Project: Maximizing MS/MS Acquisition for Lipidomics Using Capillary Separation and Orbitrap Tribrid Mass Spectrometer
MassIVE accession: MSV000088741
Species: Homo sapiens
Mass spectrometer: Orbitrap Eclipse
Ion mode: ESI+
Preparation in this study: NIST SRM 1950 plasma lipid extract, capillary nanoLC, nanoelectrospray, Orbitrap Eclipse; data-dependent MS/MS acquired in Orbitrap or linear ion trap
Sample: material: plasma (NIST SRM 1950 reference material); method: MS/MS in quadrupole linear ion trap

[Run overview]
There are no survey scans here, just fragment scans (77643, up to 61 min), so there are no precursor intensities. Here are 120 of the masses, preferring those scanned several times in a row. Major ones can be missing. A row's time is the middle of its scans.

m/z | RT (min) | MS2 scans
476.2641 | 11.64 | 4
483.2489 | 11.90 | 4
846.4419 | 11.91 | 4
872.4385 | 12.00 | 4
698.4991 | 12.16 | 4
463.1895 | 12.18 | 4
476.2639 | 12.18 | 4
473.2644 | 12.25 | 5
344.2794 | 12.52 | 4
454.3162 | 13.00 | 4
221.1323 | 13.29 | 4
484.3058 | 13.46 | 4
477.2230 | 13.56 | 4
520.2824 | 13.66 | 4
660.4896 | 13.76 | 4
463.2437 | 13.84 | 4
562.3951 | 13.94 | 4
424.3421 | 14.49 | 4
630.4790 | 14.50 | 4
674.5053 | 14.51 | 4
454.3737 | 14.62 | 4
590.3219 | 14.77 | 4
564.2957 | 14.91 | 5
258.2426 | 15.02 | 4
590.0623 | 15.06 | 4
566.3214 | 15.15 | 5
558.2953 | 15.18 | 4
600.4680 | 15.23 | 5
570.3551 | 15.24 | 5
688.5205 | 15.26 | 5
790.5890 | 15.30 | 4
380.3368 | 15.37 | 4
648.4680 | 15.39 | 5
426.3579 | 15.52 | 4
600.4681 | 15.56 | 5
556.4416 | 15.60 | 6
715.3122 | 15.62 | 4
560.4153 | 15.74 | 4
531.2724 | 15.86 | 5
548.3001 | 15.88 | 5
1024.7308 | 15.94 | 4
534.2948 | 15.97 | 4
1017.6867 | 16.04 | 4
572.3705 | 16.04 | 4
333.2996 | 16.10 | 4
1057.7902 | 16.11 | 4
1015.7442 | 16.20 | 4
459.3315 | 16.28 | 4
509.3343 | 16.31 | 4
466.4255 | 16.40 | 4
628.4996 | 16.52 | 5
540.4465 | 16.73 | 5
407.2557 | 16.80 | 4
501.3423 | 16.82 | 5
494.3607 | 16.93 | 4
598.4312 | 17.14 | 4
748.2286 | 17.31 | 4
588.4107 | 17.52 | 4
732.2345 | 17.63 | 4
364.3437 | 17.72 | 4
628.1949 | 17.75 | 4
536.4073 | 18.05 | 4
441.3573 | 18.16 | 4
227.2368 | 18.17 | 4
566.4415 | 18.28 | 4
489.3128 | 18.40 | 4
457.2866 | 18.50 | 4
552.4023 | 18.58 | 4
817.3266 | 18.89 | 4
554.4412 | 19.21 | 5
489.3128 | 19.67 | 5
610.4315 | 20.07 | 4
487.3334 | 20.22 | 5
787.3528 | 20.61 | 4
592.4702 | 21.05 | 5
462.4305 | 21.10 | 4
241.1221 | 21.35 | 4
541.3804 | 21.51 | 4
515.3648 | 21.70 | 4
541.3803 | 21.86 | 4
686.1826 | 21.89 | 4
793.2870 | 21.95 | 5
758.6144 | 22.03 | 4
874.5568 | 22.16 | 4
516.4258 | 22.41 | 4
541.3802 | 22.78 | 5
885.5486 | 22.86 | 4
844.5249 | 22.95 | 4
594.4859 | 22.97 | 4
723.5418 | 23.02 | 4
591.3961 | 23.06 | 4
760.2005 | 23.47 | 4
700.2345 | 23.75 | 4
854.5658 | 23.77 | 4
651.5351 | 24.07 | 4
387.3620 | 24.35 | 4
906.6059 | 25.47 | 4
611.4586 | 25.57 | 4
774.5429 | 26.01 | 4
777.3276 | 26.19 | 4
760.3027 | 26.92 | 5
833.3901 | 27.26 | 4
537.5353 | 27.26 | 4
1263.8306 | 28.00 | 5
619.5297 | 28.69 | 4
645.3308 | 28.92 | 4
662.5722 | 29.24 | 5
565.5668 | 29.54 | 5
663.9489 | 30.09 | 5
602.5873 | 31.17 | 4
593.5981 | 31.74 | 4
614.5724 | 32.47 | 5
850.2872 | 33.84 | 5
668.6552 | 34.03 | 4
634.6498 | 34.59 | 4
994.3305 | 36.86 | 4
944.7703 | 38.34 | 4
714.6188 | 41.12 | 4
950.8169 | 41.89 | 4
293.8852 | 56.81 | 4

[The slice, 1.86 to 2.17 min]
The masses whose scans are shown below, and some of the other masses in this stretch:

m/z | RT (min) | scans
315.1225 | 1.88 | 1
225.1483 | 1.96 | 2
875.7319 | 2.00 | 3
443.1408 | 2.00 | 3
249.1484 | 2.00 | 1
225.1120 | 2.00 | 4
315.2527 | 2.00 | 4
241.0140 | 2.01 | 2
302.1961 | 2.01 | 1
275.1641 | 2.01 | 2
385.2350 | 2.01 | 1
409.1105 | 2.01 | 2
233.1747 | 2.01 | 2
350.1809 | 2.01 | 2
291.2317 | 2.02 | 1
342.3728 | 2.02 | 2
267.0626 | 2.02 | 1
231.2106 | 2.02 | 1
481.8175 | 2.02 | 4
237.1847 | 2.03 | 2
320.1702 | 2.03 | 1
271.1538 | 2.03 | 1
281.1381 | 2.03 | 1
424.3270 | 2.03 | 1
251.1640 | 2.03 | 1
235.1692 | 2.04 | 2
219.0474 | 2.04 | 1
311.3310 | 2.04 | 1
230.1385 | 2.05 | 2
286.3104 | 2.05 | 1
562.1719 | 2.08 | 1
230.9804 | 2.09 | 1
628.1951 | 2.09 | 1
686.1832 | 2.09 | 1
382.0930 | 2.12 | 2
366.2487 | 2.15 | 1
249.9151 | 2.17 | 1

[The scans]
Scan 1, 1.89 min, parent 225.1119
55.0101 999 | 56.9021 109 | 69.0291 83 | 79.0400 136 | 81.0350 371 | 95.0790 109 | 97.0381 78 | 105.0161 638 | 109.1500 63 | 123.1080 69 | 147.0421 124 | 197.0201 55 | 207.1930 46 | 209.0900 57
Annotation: Composition C12H17O4+; not identified further. A better scan would help confirm this.

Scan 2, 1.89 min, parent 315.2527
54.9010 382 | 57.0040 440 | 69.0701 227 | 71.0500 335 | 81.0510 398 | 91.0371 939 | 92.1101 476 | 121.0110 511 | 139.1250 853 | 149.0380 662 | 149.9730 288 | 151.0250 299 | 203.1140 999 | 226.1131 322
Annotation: Best ion formula, uncertain: C18H35O4+. Much of the strong signal is not assigned to this ion.

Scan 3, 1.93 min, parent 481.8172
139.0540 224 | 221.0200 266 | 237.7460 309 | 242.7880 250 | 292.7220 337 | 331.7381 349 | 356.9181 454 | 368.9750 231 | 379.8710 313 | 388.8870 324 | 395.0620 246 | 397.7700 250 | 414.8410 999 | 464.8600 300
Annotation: Reads as inorganic or metal-containing ion.

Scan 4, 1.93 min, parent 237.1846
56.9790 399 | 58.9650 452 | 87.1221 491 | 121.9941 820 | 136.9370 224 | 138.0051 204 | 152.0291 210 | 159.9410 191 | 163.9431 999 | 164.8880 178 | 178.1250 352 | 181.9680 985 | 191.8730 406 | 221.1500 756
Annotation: Best ion formula, uncertain: C15H25O2+. A better scan would help confirm this. Much of the strong signal is not assigned to this ion.

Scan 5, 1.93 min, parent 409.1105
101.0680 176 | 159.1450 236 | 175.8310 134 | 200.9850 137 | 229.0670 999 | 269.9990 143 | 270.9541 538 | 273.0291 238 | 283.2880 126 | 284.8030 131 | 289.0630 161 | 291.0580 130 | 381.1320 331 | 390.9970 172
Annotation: Best ion formula, uncertain: C17H22NaO10+.

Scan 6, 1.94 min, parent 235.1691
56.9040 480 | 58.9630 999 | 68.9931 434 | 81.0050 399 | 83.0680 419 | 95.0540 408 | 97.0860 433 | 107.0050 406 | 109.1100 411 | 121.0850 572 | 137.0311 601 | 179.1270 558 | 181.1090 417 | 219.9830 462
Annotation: Best ion formula, uncertain: C15H23O2+. Much of the strong signal is not assigned to this ion.

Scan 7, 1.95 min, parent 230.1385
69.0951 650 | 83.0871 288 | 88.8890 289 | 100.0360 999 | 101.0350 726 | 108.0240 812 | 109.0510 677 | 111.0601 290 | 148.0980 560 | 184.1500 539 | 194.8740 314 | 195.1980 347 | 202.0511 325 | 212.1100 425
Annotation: Best ion formula, uncertain: C11H20NO4+.

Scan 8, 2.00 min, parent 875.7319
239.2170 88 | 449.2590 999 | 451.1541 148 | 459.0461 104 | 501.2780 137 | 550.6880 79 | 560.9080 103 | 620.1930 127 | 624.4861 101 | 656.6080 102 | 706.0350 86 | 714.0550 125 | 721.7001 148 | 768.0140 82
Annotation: Best ion formula, uncertain: C52H100NaO8+. Another ion of the same compound would help confirm this. Much of the strong signal is not assigned to this ion.

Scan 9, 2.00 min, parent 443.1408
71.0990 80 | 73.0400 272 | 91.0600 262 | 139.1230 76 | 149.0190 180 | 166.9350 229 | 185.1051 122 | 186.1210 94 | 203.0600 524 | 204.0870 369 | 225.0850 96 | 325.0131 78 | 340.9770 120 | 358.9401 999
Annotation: Not annotated.

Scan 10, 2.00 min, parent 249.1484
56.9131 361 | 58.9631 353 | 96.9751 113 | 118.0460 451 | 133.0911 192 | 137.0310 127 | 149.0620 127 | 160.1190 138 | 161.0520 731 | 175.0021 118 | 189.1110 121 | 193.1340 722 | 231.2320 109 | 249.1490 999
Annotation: Best ion formula, uncertain: C15H21O3+. Much of the strong signal is not assigned to this ion.

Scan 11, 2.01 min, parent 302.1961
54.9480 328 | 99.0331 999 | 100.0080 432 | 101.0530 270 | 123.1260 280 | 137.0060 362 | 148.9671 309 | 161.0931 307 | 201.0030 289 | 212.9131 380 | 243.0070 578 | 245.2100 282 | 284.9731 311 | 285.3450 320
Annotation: Best ion formula, uncertain: C15H28NO5+. Much of the strong signal is not assigned to this ion.

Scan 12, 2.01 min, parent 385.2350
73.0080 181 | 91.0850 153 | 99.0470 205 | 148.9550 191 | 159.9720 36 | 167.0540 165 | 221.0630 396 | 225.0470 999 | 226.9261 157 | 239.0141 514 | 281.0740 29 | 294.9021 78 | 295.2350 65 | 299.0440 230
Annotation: Composition C22H34NaO4+; not identified further. Another ion of the same compound would help confirm this. Much of the strong signal is not assigned to this ion.

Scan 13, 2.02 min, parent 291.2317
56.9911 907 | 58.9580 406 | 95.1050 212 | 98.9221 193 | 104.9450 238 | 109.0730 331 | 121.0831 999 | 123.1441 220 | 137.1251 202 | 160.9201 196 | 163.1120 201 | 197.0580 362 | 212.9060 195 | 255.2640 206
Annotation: Best ion formula, uncertain: C19H31O2+. Much of the strong signal is not assigned to this ion.

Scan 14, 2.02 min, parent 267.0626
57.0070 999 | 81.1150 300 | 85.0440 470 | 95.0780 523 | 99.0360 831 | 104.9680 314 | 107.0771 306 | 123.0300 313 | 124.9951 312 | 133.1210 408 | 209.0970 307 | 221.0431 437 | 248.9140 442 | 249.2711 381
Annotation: No confident match or formula.

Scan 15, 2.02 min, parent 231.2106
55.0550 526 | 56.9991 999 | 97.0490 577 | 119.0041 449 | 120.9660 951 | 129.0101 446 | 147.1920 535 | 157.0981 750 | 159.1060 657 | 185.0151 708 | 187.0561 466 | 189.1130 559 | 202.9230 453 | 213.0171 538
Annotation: No annotation.

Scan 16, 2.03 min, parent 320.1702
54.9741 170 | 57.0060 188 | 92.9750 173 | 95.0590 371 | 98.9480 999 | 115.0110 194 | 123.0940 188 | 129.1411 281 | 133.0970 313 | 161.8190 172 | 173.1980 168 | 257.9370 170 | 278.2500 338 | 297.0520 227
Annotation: Best ion formula, uncertain: C14H26NO7+. Another ion of the same compound would help confirm this. Much of the strong signal is not assigned to this ion.

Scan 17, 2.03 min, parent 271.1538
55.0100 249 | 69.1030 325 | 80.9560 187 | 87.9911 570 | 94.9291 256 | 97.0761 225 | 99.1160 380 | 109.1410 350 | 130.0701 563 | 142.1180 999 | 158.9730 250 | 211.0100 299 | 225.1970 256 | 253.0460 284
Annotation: Unknown.

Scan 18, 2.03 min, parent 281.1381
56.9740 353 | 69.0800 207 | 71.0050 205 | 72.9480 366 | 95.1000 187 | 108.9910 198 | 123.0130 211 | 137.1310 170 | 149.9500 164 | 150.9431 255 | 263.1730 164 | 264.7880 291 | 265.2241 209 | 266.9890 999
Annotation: No confident match or formula.

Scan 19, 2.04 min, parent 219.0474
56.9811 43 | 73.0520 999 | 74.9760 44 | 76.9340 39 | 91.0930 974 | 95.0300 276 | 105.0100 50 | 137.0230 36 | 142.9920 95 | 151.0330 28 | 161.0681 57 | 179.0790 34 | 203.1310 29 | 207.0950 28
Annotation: Best ion formula, uncertain: C12H11O2S+. Another ion of the same compound would help confirm this. Much of the strong signal is not assigned to this ion.

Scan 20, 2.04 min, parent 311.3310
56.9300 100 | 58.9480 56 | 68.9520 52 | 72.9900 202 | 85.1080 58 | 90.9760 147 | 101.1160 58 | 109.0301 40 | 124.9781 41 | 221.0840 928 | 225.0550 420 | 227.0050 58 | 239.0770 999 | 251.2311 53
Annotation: Reads as siloxane background ion. A better scan would help confirm this.

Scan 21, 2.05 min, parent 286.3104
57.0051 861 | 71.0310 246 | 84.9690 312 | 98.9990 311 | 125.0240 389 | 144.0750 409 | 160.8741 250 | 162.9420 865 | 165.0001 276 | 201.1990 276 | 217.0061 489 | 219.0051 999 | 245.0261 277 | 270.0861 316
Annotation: Best ion formula, uncertain: C18H40NO+. Much of the strong signal is not assigned to this ion.

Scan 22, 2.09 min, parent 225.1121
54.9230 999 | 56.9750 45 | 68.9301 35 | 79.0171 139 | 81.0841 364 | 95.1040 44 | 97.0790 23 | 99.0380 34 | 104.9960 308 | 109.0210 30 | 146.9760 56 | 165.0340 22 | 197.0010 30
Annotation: Best ion formula, uncertain: C12H17O4+.

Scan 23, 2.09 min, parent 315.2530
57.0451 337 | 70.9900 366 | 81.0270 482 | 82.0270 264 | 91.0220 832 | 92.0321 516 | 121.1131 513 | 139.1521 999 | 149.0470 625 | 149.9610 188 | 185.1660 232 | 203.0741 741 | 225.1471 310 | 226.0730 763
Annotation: Best ion formula, uncertain: C18H35O4+. Much of the strong signal is not assigned to this ion.

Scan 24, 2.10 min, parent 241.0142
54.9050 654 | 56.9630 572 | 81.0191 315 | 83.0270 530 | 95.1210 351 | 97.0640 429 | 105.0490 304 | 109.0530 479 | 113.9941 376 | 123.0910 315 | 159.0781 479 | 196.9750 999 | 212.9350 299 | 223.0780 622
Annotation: Not annotated.

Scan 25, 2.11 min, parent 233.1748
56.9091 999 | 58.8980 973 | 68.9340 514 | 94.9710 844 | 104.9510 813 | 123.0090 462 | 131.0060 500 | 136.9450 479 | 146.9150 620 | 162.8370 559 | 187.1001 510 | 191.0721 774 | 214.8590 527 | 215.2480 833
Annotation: No confident match or formula.

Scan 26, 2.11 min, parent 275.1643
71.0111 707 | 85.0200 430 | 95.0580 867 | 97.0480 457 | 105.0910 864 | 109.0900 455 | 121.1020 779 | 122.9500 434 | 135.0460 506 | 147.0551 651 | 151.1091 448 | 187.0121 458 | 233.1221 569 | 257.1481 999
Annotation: No annotation.

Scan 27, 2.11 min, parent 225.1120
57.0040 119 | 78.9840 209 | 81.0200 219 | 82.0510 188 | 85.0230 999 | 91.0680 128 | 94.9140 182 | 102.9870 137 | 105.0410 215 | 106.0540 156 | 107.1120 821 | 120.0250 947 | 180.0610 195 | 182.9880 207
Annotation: Composition C12H17O4+; not identified further. A better scan would help confirm this. Much of the strong signal is not assigned to this ion.

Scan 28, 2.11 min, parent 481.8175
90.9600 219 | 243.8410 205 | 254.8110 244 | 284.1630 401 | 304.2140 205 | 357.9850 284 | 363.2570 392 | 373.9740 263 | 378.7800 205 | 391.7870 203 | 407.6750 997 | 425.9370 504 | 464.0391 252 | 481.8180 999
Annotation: Reads as inorganic or metal-containing ion.

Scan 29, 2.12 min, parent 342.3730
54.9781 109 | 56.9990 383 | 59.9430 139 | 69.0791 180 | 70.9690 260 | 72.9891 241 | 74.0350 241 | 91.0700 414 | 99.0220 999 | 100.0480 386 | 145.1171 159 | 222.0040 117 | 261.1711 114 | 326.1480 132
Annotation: Best ion formula, uncertain: C22H48NO+. Much of the strong signal is not assigned to this ion.

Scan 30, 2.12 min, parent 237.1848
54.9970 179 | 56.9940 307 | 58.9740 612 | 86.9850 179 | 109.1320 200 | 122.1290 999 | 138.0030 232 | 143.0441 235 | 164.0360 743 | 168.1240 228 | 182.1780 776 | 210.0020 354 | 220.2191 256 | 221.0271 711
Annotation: Best ion formula, uncertain: C15H25O2+. Much of the strong signal is not assigned to this ion.

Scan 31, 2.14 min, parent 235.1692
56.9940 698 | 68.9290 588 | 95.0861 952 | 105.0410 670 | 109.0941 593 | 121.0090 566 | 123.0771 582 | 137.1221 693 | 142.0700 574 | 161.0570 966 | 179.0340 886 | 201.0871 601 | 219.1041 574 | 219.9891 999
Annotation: Best ion formula, uncertain: C15H23O2+. Much of the strong signal is not assigned to this ion.

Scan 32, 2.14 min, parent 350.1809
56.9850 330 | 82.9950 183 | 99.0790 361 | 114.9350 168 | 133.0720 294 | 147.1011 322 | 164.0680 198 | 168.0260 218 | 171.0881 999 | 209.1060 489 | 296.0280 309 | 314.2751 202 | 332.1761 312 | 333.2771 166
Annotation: Neutral losses: C8H13NO5 to 147.1011.

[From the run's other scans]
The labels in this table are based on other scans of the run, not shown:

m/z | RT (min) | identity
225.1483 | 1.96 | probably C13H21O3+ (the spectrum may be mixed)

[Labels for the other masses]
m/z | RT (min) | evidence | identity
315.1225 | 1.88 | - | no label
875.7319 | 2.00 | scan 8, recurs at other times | tentatively C52H100NaO8+ (the spectrum may be mixed) (perhaps background, or a peak's tail)
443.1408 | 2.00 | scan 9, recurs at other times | no label (perhaps background, or a peak's tail)
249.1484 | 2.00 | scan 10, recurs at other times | tentatively C15H21O3+ (the spectrum may be mixed) (perhaps background, or a peak's tail)
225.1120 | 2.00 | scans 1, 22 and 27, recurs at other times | probably C12H17O4+ (perhaps background, or a peak's tail)
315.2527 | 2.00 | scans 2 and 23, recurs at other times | tentatively C18H35O4+ (the spectrum may be mixed) (perhaps background, or a peak's tail)
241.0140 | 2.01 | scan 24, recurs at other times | no label (perhaps background, or a peak's tail)
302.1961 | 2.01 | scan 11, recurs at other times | tentatively C15H28NO5+ (the spectrum may be mixed) (perhaps background, or a peak's tail)
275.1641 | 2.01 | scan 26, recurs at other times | no label (perhaps background, or a peak's tail)
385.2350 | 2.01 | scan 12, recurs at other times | probably C22H34NaO4+ (the spectrum may be mixed) (perhaps background, or a peak's tail)
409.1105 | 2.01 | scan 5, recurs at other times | tentatively C17H22NaO10+ (perhaps background, or a peak's tail)
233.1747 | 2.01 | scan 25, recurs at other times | no label (perhaps background, or a peak's tail)
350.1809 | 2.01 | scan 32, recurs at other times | no label (perhaps background, or a peak's tail)
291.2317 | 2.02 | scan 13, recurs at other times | tentatively C19H31O2+ (the spectrum may be mixed) (perhaps background, or a peak's tail)
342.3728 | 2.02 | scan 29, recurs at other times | tentatively C22H48NO+ (the spectrum may be mixed) (perhaps background, or a peak's tail)
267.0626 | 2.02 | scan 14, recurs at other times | no label (perhaps background, or a peak's tail)
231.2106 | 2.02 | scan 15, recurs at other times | no label (perhaps background, or a peak's tail)
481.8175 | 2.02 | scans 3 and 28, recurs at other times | probably an inorganic or metal-containing ion (perhaps background, or a peak's tail)
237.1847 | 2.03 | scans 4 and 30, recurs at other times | tentatively C15H25O2+ (the spectrum may be mixed) (perhaps background, or a peak's tail)
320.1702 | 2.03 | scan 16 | tentatively C14H26NO7+ (the spectrum may be mixed)
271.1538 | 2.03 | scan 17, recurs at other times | no label (perhaps background, or a peak's tail)
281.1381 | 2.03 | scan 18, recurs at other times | no label (perhaps background, or a peak's tail)
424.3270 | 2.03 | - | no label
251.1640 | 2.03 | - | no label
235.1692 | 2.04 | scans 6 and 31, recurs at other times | tentatively C15H23O2+ (the spectrum may be mixed) (perhaps background, or a peak's tail)
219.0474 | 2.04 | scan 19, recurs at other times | tentatively C12H11O2S+ (the spectrum may be mixed) (perhaps background, or a peak's tail)
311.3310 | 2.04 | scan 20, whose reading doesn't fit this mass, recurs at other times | no label (perhaps background, or a peak's tail)
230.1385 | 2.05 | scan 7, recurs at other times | tentatively C11H20NO4+ (perhaps background, or a peak's tail)
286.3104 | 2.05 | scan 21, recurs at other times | tentatively C18H40NO+ (the spectrum may be mixed) (perhaps background, or a peak's tail)
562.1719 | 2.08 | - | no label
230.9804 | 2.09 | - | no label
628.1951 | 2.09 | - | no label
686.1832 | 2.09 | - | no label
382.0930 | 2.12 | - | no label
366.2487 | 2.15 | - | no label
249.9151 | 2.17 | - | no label